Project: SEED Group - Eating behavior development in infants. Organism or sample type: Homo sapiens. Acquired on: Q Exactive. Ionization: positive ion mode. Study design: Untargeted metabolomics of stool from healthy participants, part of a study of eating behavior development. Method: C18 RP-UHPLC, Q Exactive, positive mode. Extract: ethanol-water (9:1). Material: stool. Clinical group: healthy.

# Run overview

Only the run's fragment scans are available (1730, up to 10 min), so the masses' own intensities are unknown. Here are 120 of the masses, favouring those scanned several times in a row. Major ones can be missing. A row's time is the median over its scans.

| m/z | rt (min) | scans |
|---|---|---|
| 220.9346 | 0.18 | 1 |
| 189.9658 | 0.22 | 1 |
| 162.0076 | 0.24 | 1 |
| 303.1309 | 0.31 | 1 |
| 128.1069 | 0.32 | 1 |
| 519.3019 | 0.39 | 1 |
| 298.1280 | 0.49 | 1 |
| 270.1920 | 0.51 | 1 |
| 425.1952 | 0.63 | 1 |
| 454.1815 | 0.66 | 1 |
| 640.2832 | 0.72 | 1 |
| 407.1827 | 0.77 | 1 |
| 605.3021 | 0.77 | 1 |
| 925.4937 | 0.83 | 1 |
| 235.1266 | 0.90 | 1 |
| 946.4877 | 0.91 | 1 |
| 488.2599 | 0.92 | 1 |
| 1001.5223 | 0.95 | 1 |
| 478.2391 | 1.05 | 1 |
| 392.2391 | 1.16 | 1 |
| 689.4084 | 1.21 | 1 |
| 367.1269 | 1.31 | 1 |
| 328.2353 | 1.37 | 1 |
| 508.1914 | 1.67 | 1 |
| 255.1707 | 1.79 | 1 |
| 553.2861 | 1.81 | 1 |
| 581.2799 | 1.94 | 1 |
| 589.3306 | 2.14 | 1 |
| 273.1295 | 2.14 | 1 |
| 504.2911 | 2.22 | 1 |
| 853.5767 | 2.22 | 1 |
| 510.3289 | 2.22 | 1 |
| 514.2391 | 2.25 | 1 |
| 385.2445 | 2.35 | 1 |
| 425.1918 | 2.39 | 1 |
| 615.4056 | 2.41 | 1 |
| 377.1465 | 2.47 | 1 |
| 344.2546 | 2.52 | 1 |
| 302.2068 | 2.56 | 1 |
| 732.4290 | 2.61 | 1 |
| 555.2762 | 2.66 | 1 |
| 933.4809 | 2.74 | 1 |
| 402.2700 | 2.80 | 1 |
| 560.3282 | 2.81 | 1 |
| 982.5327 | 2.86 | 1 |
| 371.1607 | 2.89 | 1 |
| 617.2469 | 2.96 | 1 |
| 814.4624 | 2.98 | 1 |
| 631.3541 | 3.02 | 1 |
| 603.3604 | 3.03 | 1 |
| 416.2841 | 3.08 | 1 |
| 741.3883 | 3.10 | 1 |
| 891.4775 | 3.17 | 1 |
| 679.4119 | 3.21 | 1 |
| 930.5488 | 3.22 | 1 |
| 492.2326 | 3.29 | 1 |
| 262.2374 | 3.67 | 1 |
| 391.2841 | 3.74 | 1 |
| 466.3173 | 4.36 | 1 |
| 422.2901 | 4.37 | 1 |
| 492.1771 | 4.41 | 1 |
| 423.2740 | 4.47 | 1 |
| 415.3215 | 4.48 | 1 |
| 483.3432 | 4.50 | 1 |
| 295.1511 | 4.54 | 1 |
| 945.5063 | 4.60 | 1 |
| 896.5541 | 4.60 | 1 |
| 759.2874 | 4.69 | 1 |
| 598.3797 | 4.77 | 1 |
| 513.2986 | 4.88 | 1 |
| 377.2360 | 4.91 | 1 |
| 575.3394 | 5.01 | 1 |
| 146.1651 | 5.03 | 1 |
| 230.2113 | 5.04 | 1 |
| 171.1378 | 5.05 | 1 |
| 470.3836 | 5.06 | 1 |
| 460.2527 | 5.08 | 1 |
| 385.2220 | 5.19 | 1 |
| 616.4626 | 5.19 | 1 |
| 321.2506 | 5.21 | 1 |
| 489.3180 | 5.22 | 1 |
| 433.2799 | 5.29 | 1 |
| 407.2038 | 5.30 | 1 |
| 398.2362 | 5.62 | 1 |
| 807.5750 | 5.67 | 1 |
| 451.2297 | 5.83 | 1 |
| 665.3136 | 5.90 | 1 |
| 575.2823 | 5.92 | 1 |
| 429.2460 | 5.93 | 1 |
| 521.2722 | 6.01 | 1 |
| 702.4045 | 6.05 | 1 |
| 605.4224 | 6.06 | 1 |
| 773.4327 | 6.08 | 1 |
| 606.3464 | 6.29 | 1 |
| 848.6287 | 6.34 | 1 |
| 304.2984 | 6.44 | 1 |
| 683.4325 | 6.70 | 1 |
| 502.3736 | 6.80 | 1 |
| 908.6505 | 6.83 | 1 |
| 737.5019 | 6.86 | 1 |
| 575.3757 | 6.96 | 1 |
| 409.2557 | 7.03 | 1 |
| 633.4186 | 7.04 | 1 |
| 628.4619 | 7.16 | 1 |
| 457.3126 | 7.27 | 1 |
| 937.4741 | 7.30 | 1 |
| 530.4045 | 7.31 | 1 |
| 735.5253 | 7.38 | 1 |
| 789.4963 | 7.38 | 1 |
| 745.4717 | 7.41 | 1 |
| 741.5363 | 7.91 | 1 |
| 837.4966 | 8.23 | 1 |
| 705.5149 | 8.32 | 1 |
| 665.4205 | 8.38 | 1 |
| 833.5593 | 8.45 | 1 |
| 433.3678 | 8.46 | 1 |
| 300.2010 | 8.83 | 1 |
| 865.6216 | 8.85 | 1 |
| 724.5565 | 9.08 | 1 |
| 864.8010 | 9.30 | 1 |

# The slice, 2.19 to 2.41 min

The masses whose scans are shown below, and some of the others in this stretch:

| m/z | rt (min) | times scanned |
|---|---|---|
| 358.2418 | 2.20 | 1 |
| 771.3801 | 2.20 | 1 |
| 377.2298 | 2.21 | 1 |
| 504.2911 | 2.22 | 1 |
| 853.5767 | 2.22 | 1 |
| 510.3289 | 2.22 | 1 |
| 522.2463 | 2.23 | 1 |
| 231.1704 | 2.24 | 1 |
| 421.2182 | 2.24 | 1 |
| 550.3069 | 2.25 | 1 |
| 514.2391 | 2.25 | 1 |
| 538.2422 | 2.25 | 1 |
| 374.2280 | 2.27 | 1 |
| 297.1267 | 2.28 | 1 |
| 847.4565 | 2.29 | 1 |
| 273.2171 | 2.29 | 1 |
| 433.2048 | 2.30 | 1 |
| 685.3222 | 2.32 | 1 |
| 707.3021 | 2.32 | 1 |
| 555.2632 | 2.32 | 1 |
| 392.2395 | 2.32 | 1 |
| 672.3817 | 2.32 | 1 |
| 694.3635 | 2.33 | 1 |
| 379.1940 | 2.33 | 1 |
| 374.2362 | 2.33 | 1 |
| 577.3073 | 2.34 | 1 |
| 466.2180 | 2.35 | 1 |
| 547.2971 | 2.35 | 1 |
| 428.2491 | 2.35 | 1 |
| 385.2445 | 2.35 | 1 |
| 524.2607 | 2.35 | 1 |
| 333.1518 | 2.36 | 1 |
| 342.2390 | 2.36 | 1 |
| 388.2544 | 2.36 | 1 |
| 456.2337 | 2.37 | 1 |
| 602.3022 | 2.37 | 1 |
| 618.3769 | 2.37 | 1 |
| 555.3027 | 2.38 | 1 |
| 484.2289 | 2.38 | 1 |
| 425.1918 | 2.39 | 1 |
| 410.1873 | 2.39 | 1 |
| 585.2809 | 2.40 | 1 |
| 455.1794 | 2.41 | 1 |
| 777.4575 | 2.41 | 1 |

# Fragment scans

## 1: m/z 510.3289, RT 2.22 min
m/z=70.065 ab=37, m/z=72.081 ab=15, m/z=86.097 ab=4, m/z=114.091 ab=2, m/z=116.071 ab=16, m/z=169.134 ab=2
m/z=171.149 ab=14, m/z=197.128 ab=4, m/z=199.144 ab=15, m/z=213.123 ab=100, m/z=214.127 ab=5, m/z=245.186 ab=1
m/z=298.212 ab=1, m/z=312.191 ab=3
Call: [M+H]+ of C25H43N5O6; a weak lead is CC(C)C(N)C(=O)NC(C(=O)NC(C(=O)N1CCCC1C(=O)N1CCCC1C(=O)O)C(C)C)C(C)C or something close to it. (p = 0.66).
Annotated peaks:
  m/z 70.065 C4H8N+
  m/z 72.081 C4H10N+
  m/z 86.097 C5H12N+
  m/z 116.071 C5H10NO2+
  m/z 171.149 C9H19N2O+
  m/z 199.144 C10H19N2O2+
  m/z 213.123 C10H17N2O3+

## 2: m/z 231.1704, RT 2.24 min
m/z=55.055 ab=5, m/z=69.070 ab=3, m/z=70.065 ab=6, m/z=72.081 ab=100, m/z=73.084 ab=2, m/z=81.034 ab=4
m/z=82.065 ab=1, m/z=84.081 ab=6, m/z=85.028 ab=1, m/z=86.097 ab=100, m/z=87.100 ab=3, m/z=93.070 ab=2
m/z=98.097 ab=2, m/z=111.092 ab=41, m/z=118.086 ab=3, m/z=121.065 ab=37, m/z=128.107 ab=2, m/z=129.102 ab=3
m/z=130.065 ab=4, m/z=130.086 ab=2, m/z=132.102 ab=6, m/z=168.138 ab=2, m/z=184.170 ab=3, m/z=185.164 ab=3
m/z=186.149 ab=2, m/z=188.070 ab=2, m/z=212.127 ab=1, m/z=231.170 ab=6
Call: Level 3: C11H22N2O3 | [M+H]+ | ValylIsoleucine or isomer | CCC(C)C(NC(=O)C(N)C(C)C)C(=O)O Alternative with the same formula: Leucylvaline (CC(C)CC(N)C(=O)NC(C(=O)O)C(C)C).
Annotated peaks:
  m/z 55.055 C4H7+
  m/z 70.065 C4H8N+
  m/z 72.081 C4H10N+
  m/z 84.081 C5H10N+
  m/z 86.097 C5H12N+
  m/z 129.102 C6H13N2O+
  m/z 132.102 C6H14NO2+ (C5H9NO lost)
  m/z 185.164 C10H21N2O+ (CH2O2 lost)
  m/z 231.170 C11H23N2O3+ (precursor)

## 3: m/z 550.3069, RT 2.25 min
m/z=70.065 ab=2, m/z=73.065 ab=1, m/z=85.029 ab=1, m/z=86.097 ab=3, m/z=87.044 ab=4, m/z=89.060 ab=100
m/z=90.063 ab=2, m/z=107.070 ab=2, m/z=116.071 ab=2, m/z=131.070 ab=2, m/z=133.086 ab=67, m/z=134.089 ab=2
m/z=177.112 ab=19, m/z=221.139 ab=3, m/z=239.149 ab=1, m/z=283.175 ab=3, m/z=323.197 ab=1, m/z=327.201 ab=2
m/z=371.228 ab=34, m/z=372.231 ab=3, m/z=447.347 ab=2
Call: Ion C22H48NO14+, likely [M+NH4]+ of C22H44O14; structure open. (p = 0.99). Class: Organooxygen compounds.
Annotated peaks:
  m/z 87.044 C4H7O2+
  m/z 89.060 C4H9O2+
  m/z 177.112 C8H17O4+
  m/z 371.228 C16H35O9+
Chance of each structure for C22H44O14 [M+NH4]+:
  OCCOCCOCCOCCOCCOCCOCCOCCOC1OC(CO)C(O)C(O)C1O (in silico) (0.20)
  none of these (0.80)

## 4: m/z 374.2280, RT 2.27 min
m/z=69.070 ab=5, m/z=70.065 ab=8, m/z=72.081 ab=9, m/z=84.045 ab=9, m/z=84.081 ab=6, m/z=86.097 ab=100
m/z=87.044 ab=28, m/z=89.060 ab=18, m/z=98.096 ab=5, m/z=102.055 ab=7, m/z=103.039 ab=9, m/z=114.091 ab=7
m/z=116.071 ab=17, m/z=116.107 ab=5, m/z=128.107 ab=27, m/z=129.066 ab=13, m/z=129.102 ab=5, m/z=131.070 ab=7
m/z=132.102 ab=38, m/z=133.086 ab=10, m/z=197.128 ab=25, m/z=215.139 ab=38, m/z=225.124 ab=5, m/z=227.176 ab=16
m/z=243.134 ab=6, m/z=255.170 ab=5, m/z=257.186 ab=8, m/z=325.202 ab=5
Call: Ion C17H32N3O6+, likely [M+H]+ of C17H31N3O6; structure open. (p = 0.77).
Annotated peaks:
  m/z 69.070 C5H9+
  m/z 70.065 C4H8N+
  m/z 72.081 C4H10N+
  m/z 84.045 C4H6NO+
  m/z 84.081 C5H10N+
  m/z 86.097 C5H12N+
  m/z 87.044 C4H7O2+
  m/z 89.060 C4H9O2+
  m/z 98.096 C6H12N+
  m/z 102.055 C4H8NO2+
  m/z 103.039 C4H7O3+
  m/z 114.091 C6H12NO+
  m/z 116.071 C5H10NO2+
  m/z 116.107 C6H14NO+
  m/z 128.107 C7H14NO+
  m/z 129.066 C5H9N2O2+
  m/z 129.102 C6H13N2O+
  m/z 131.070 C6H11O3+
  m/z 132.102 C6H14NO2+
  m/z 197.128 C10H17N2O2+
  m/z 215.139 C10H19N2O3+
  m/z 225.124 C11H17N2O3+
  m/z 227.176 C12H23N2O2+
  m/z 243.134 C11H19N2O4+
  m/z 255.170 C13H23N2O3+
  m/z 257.186 C13H25N2O3+
Chance of each structure for C17H31N3O6 [M+H]+:
  Ile-Glu-Ile, CCC(C)C(N)C(=O)NC(CCC(=O)O)C(=O)NC(C(=O)O)C(C)CC (0.14)
  Leu-Glu-Ile, CCC(C)C(NC(=O)C(CCC(=O)O)NC(=O)C(N)CC(C)C)C(=O)O (0.07)
  Ile-Glu-Leu, CCC(C)C(N)C(=O)NC(CCC(=O)O)C(=O)NC(CC(C)C)C(=O)O (0.07)
  Leu-Glu-Leu, CC(C)CC(N)C(=O)NC(CCC(=O)O)C(=O)NC(CC(C)C)C(=O)O (0.06)
  none of these (0.66)

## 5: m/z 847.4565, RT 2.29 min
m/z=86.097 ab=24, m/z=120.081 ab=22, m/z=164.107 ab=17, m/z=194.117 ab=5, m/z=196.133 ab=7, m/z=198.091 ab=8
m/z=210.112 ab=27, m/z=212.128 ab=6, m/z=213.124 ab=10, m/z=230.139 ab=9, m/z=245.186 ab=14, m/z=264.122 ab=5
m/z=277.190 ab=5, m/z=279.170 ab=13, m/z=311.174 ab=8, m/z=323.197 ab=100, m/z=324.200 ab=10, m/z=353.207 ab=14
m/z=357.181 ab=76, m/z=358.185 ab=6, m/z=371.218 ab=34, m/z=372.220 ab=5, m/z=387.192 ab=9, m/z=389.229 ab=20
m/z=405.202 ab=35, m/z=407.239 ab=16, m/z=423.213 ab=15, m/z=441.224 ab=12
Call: Small ions: 164.107 C10H14NO+, 120.081 C8H10N+, 86.097 C5H12N+. Commonly read as 120.081 (phenylalanine immonium), 86.097 (leucine or isoleucine immonium), though other structures fit.

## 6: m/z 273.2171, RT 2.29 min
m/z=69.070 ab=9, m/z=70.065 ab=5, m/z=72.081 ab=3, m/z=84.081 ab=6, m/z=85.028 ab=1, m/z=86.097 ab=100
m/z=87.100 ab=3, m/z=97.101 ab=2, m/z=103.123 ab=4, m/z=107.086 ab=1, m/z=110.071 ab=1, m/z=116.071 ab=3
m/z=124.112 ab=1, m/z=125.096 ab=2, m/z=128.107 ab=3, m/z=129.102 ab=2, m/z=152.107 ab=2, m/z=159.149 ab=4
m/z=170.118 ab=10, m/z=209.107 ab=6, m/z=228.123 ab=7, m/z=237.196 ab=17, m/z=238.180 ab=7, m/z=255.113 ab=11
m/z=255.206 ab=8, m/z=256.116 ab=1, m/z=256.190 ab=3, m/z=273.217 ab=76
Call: Ion C14H29N2O3+, likely [M+H]+ of C14H28N2O3; structure open. (p = 0.97).
Annotated peaks:
  m/z 69.070 C5H9+
  m/z 70.065 C4H8N+
  m/z 84.081 C5H10N+
  m/z 86.097 C5H12N+
  m/z 170.118 C9H16NO2+
  m/z 237.196 C14H25N2O+ (2 H2O lost)
  m/z 238.180 C14H24NO2+ (H2O + NH3 lost)
  m/z 255.206 C14H27N2O2+ (H2O lost)
  m/z 273.217 C14H29N2O3+ (precursor)
Chance of each structure for C14H28N2O3 [M+H]+:
  NCCCCCNC(=O)CCCCCCCC(=O)O (in silico) (0.20)
  none of these (0.80)

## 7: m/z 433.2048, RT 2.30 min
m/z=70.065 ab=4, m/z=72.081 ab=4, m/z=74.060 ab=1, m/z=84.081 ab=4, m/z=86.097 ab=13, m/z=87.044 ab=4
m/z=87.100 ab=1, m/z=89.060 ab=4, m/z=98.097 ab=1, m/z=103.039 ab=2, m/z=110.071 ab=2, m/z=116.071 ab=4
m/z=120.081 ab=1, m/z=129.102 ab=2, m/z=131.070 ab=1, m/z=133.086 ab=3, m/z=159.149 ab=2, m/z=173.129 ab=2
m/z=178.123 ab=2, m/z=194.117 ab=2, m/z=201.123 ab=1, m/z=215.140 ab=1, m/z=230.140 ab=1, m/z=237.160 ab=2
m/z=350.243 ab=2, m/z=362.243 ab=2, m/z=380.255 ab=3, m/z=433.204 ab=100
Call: Small ions: 173.129 C8H17N2O2+, 159.149 C8H19N2O+, 129.102 C6H13N2O+, 120.081 C8H10N+, 116.071 C5H10NO2+, 103.039 C4H7O3+, 98.097 C6H12N+, 89.060 C4H9O2+, 87.044 C4H7O2+, 86.097 C5H12N+, 84.081 C5H10N+, 74.060 C3H8NO+, 72.081 C4H10N+, 70.065 C4H8N+. Commonly read as 89.060 (polyethylene glycol unit), 86.097 (leucine or isoleucine immonium), 84.081 (lysine or pipecolate immonium), though other structures fit.

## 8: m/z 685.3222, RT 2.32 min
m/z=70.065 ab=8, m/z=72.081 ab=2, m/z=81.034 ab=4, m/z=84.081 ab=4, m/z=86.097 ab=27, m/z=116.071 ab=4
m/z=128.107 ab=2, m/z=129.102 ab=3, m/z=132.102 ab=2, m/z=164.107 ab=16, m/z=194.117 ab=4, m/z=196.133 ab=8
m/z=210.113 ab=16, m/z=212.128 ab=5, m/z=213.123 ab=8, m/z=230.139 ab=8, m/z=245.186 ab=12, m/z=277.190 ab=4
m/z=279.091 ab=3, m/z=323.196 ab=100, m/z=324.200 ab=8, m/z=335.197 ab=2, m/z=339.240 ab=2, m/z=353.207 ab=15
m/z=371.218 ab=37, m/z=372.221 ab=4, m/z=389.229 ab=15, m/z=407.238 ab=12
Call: Small ions: 164.107 C10H14NO+, 86.097 C5H12N+, 70.065 C4H8N+. Commonly read as 86.097 (leucine or isoleucine immonium), though other structures fit.

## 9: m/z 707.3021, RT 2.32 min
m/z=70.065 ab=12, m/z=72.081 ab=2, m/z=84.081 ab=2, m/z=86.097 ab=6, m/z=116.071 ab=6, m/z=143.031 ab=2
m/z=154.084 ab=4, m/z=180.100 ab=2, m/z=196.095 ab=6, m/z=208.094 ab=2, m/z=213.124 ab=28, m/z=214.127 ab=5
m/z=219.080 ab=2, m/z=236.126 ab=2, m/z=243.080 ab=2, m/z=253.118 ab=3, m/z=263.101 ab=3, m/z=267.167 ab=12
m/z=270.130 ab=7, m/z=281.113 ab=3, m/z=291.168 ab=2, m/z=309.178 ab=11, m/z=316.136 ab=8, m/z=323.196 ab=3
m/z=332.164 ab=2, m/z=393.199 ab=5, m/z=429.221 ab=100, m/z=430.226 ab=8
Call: Small ions: 116.071 C5H10NO2+, 86.097 C5H12N+, 70.065 C4H8N+.

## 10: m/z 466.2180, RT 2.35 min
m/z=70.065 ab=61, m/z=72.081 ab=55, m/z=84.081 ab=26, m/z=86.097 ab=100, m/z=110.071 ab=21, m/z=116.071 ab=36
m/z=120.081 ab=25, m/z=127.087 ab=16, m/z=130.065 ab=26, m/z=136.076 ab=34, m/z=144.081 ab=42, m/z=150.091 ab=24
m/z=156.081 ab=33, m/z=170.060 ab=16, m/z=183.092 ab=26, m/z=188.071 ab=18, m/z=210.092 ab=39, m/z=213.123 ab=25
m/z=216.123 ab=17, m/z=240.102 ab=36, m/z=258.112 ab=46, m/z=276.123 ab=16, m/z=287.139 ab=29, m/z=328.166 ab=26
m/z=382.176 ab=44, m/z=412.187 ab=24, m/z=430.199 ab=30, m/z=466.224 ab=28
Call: Ion C22H32N3O8+, likely [M+H]+ of C22H31N3O8; structure open. (p = 0.94).
Annotated peaks:
  m/z 70.065 C4H8N+
  m/z 72.081 C4H10N+
  m/z 84.081 C5H10N+
  m/z 86.097 C5H12N+
  m/z 110.071 C5H8N3+
  m/z 116.071 C5H10NO2+
  m/z 120.081 C8H10N+
  m/z 127.087 C6H11N2O+
  m/z 130.065 C9H8N+
  m/z 136.076 C8H10NO+
  m/z 144.081 C10H10N+
  m/z 150.091 C9H12NO+
  m/z 156.081 C11H10N+
  m/z 170.060 C11H8NO+
  m/z 183.092 C12H11N2+
  m/z 188.071 C11H10NO2+
  m/z 210.092 C14H12NO+
  m/z 213.123 C10H17N2O3+
  m/z 216.123 C10H18NO4+
  m/z 240.102 C15H14NO2+
  m/z 258.112 C15H16NO3+
  m/z 276.123 C15H18NO4+
  m/z 287.139 C16H19N2O3+
  m/z 328.166 C18H22N3O3+
  m/z 382.176 C21H24N3O4+
  m/z 412.187 C22H26N3O5+ (3 H2O lost)
  m/z 430.199 C22H28N3O6+ (2 H2O lost)

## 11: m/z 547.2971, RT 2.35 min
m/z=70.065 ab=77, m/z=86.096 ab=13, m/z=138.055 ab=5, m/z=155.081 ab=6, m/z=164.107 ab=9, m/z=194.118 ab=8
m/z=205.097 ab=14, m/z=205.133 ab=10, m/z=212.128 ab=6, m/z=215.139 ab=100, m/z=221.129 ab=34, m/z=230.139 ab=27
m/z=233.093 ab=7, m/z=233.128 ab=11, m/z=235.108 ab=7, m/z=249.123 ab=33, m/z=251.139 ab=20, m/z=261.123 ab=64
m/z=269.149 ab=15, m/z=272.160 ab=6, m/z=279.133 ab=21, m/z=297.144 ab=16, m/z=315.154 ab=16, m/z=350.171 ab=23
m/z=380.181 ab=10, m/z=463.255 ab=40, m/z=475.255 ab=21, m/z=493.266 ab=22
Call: Neutral losses: 3 H2O to 493.266. Small ions: 155.081 C7H11N2O2+, 138.055 C7H8NO2+, 86.096 C5H12N+, 70.065 C4H8N+. Commonly read as 70.065 (proline immonium), though other structures fit. Tentative formulas, best first: C24H43N4O10+ 0.12.

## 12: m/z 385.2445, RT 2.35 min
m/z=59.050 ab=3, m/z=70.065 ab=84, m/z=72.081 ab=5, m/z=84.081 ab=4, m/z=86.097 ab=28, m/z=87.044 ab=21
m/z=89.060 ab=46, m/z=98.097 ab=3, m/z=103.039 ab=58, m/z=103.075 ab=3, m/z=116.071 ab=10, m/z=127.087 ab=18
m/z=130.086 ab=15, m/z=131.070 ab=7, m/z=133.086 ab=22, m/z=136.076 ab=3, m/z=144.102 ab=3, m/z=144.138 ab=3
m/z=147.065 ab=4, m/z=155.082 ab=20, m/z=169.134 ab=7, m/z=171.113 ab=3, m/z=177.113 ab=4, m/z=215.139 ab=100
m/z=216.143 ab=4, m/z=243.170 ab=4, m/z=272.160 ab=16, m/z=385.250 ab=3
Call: Ion C18H33N4O5+, likely [M+H]+ of C18H32N4O5; structure open. This scan alone may not settle the call. (p = 0.88).
Annotated peaks:
  m/z 70.065 C4H8N+
  m/z 72.081 C4H10N+
  m/z 86.097 C5H12N+
  m/z 87.044 C4H7O2+
  m/z 103.039 C4H7O3+
  m/z 116.071 C5H10NO2+
  m/z 127.087 C6H11N2O+
  m/z 130.086 C6H12NO2+
  m/z 131.070 C6H11O3+
  m/z 155.082 C7H11N2O2+
  m/z 169.134 C9H17N2O+
  m/z 215.139 C10H19N2O3+
  m/z 243.170 C12H23N2O3+
  m/z 272.160 C12H22N3O4+

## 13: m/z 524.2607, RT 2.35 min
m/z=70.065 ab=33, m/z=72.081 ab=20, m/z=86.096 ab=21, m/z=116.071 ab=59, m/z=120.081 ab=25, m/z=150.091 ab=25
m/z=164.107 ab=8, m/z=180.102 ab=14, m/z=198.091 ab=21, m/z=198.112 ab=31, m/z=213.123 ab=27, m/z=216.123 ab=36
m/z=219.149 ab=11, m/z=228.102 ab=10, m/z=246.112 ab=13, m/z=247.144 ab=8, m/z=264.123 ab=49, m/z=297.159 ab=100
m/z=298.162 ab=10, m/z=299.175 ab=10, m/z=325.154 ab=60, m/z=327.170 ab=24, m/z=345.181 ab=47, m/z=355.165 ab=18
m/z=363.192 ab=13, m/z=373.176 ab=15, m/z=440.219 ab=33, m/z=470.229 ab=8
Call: Ion C25H38N3O9+, likely [M+H]+ of C25H37N3O9; structure open. (p = 0.78).
Annotated peaks:
  m/z 70.065 C4H8N+
  m/z 72.081 C4H10N+
  m/z 86.096 C5H12N+
  m/z 116.071 C5H10NO2+
  m/z 120.081 C8H10N+
  m/z 150.091 C9H12NO+
  m/z 164.107 C10H14NO+
  m/z 180.102 C10H14NO2+
  m/z 198.091 C13H12NO+
  m/z 198.112 C10H16NO3+
  m/z 213.123 C10H17N2O3+
  m/z 216.123 C10H18NO4+
  m/z 219.149 C13H19N2O+
  m/z 228.102 C14H14NO2+
  m/z 246.112 C14H16NO3+
  m/z 247.144 C14H19N2O2+
  m/z 264.123 C14H18NO4+
  m/z 297.159 C18H21N2O2+
  m/z 299.175 C18H23N2O2+
  m/z 327.170 C19H23N2O3+
  m/z 345.181 C19H25N2O4+
  m/z 363.192 C19H27N2O5+
  m/z 373.176 C20H25N2O5+
  m/z 440.219 C24H30N3O5+
  m/z 470.229 C25H32N3O6+ (3 H2O lost)
Chance of each structure for C25H37N3O9 [M+H]+:
  CC(C)C(NC(=O)C(Cc1ccccc1)NCC(=O)C(O)C(O)C(O)CO)C(=O)N1CCCC1C(=O)O (in silico) (0.15)
  none of these (0.85)

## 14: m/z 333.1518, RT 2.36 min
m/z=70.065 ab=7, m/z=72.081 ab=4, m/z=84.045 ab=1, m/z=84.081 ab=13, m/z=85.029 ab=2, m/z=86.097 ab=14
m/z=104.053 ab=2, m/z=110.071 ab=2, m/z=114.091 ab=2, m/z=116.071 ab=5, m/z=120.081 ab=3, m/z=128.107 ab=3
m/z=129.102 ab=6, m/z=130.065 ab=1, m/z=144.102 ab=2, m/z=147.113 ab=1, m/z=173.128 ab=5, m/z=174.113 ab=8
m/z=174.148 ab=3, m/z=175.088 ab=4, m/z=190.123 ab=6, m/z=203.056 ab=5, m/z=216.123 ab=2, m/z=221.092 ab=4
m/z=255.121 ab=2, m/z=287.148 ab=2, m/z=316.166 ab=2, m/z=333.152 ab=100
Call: Neutral losses: CH2O2 to 287.148. Small ions: 174.113 C8H16NO3+, 147.113 C6H15N2O2+, 144.102 C7H14NO2+, 130.065 C9H8N+, 129.102 C6H13N2O+, 128.107 C7H14NO+, 120.081 C8H10N+, 116.071 C5H10NO2+, 114.091 C6H12NO+, 86.097 C5H12N+, 85.029 C4H5O2+, 84.081 C5H10N+, 84.045 C4H6NO+, 72.081 C4H10N+, 70.065 C4H8N+. Commonly read as 120.081 (phenylalanine immonium), 86.097 (leucine or isoleucine immonium), 84.081 (lysine or pipecolate immonium), though other structures fit. Tentative formulas, best first: C11H21N6O6+ 0.31.

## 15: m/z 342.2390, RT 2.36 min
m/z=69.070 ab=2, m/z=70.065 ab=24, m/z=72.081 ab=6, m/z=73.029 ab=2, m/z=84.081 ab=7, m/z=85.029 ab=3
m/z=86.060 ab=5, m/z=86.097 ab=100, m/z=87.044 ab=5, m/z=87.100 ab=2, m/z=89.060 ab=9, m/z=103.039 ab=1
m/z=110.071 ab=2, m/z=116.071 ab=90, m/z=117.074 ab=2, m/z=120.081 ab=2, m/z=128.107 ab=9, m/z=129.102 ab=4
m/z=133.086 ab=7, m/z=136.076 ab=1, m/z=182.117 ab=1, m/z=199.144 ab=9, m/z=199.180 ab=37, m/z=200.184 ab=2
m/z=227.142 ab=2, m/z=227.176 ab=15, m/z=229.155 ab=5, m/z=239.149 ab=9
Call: [M+H]+ of C17H31N3O4; a weak lead is Ile-Ile-Pro, CCC(C)C(N)C(=O)NC(C(=O)N1CCCC1C(=O)O)C(C)CC or something close to it. (p = 0.52).
Annotated peaks:
  m/z 70.065 C4H8N+
  m/z 72.081 C4H10N+
  m/z 84.081 C5H10N+
  m/z 86.060 C4H8NO+
  m/z 86.097 C5H12N+
  m/z 87.044 C4H7O2+
  m/z 116.071 C5H10NO2+
  m/z 128.107 C7H14NO+
  m/z 129.102 C6H13N2O+
  m/z 199.144 C10H19N2O2+
  m/z 199.180 C11H23N2O+
  m/z 227.176 C12H23N2O2+
  m/z 229.155 C11H21N2O3+
Chance of each structure for C17H31N3O4 [M+H]+:
  Ile-Ile-Pro, CCC(C)C(N)C(=O)NC(C(=O)N1CCCC1C(=O)O)C(C)CC (0.25)
  Ile-Leu-Pro, CCC(C)C(N)C(=O)NC(CC(C)C)C(=O)N1CCCC1C(=O)O (0.08)
  Leu-Ile-Pro, CCC(C)C(NC(=O)C(N)CC(C)C)C(=O)N1CCCC1C(=O)O (0.05)
  Leu-Leu-Pro, CC(C)CC(N)C(=O)NC(CC(C)C)C(=O)N1CCCC1C(=O)O (0.05)
  none of these (0.57)

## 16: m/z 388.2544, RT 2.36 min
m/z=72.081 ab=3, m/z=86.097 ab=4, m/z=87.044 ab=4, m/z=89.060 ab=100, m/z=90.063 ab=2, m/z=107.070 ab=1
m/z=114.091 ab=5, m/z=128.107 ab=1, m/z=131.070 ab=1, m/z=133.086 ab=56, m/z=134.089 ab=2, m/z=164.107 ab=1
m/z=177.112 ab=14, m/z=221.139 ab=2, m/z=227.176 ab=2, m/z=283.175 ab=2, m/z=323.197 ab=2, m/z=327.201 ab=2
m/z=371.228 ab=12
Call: Likely Octaethylene glycol, OCCOCCOCCOCCOCCOCCOCCOCCO (C16H34O9, [M+NH4]+). (p = 0.89). Class: Organooxygen compounds.
Annotated peaks:
  m/z 89.060 C4H9O2+ from *CCOCCO
  m/z 177.112 C8H17O4+ from *CCOCCOCCOCCO
  m/z 371.228 C16H35O9+ (NH3 lost)
Chance of each structure for C16H34O9 [M+NH4]+:
  Octaethylene glycol, OCCOCCOCCOCCOCCOCCOCCOCCO (0.89)
  none of these (0.11)

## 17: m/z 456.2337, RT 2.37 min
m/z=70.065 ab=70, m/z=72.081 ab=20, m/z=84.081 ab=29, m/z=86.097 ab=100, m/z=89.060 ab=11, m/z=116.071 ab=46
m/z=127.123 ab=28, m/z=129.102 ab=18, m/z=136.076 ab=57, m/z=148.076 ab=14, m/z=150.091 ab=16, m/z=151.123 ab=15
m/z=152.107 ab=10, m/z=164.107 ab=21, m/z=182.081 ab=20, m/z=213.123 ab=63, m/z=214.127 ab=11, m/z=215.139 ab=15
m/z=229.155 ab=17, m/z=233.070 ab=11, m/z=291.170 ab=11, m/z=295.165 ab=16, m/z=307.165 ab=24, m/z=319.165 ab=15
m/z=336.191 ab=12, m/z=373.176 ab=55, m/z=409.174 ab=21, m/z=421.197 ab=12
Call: Neutral losses: H2O + NH3 to 421.197. Small ions: 164.107 C10H14NO+, 152.107 C9H14NO+, 151.123 C9H15N2+, 150.091 C9H12NO+, 136.076 C8H10NO+, 127.123 C7H15N2+, 116.071 C5H10NO2+, 89.060 C4H9O2+, 86.097 C5H12N+, 84.081 C5H10N+, 72.081 C4H10N+, 70.065 C4H8N+. Commonly read as 136.076 (tyrosine immonium), 86.097 (leucine or isoleucine immonium), 84.081 (lysine or pipecolate immonium), though other structures fit. Tentative formulas, best first: C21H34N3O8+ 0.32.

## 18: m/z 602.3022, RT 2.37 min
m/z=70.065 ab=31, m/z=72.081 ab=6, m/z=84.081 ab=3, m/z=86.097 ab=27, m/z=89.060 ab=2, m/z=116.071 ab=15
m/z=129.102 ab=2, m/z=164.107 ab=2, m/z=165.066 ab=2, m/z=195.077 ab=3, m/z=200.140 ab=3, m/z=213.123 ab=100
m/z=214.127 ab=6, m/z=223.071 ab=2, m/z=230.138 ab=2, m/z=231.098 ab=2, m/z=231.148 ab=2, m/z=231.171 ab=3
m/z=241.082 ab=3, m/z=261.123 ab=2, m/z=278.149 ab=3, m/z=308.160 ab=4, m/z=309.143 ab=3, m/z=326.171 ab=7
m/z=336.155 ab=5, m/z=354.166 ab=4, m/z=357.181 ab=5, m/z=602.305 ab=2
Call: Small ions: 116.071 C5H10NO2+, 86.097 C5H12N+, 72.081 C4H10N+, 70.065 C4H8N+. Commonly read as 86.097 (leucine or isoleucine immonium), 70.065 (proline immonium), though other structures fit.

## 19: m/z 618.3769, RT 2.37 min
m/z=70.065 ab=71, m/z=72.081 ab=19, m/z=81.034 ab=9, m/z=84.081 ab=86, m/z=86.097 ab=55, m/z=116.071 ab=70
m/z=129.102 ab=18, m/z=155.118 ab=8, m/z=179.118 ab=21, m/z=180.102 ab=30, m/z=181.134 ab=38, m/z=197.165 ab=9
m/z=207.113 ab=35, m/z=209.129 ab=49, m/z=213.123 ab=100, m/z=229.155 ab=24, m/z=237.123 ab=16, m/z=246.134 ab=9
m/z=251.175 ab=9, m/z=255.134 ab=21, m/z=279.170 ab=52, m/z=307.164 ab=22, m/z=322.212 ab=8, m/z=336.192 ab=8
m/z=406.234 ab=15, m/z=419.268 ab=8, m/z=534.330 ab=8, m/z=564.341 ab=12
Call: Small ions: 155.118 C8H15N2O+, 129.102 C6H13N2O+, 116.071 C5H10NO2+, 86.097 C5H12N+, 84.081 C5H10N+, 81.034 C5H5O+, 72.081 C4H10N+, 70.065 C4H8N+. Commonly read as 86.097 (leucine or isoleucine immonium), 84.081 (lysine or pipecolate immonium), 70.065 (proline immonium), though other structures fit.

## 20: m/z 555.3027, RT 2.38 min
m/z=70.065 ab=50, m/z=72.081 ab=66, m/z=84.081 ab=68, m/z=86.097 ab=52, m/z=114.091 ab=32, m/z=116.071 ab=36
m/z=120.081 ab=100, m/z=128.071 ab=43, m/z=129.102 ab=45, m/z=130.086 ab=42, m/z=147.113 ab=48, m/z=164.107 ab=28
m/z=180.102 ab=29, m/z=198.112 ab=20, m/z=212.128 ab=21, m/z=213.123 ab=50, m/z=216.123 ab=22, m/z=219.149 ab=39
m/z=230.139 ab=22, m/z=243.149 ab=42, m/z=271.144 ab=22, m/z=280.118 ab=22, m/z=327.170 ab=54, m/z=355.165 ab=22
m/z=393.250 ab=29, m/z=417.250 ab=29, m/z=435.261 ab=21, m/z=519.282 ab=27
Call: Neutral losses: 2 H2O to 519.282, C6H10O5 to 393.250. Small ions: 164.107 C10H14NO+, 147.113 C6H15N2O2+, 130.086 C6H12NO2+, 129.102 C6H13N2O+, 128.071 C6H10NO2+, 120.081 C8H10N+, 116.071 C5H10NO2+, 114.091 C6H12NO+, 86.097 C5H12N+, 84.081 C5H10N+, 72.081 C4H10N+, 70.065 C4H8N+. Commonly read as 120.081 (phenylalanine immonium), 86.097 (leucine or isoleucine immonium), 84.081 (lysine or pipecolate immonium), though other structures fit. Tentative formulas, best first: C26H43N4O9+ 0.12.

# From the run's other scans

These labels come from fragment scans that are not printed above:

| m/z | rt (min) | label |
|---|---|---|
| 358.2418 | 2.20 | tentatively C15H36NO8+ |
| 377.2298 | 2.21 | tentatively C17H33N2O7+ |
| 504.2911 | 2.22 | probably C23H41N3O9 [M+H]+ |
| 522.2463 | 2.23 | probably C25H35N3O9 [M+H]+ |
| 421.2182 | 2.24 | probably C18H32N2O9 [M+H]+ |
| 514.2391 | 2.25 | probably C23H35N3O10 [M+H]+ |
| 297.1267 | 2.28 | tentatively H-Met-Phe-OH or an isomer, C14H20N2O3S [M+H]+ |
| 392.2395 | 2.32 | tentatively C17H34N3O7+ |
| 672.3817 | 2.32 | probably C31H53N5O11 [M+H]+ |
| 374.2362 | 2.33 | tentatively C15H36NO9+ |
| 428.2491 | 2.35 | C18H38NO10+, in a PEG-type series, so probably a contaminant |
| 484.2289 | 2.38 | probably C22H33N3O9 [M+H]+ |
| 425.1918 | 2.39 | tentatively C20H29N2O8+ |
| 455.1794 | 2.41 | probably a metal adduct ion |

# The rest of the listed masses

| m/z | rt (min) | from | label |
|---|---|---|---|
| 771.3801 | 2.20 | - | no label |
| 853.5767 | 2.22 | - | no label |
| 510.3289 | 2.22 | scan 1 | tentatively CC(C)C(N)C(=O)NC(C(=O)NC(C(=O)N1CCCC1C(=O)N1CCCC1C(=O)O)C(C)C)C(C)C or an isomer, C25H43N5O6 [M+H]+ |
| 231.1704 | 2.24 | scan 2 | tentatively ValylIsoleucine or an isomer, C11H22N2O3 [M+H]+ |
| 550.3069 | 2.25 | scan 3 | probably C22H44O14 [M+NH4]+ |
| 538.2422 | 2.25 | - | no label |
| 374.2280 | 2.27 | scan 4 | probably C17H31N3O6 [M+H]+ |
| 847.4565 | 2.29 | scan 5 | no label |
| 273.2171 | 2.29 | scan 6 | probably C14H28N2O3 [M+H]+ |
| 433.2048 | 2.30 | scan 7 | no label |
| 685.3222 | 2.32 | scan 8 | no label |
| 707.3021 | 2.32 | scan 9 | no label |
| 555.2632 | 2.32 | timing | probably [M+Na]+ of the molecule that gives 550.3069 (C22H44O14) |
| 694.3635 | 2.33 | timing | probably [M+Na]+ of the molecule that gives 672.3817 (C31H53N5O11) |
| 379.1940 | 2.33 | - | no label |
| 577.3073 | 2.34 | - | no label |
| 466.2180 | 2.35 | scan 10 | probably C22H31N3O8 [M+H]+ |
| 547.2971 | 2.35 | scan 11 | no label |
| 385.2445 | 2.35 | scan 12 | probably C18H32N4O5 [M+H]+ |
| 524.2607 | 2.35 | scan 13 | probably C25H37N3O9 [M+H]+ |
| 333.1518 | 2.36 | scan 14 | no label |
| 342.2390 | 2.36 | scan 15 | tentatively Ile-Ile-Pro or an isomer, C17H31N3O4 [M+H]+ |
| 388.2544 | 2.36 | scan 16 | likely Octaethylene glycol, C16H34O9 [M+NH4]+, usually a lab contaminant |
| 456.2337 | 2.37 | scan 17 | no label |
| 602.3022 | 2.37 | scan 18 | no label |
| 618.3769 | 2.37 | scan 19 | no label |
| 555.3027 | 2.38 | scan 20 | no label |
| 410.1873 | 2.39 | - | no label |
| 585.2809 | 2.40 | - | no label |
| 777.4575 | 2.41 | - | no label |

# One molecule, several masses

- At 2.25 min, 2 masses probably come from one molecule, C22H44O14: 550.3069 [M+NH4]+ and 555.2632 [M+Na]+.
- At 2.32 min, 2 masses probably come from one molecule, C31H53N5O11: 672.3817 [M+H]+ and 694.3635 [M+Na]+.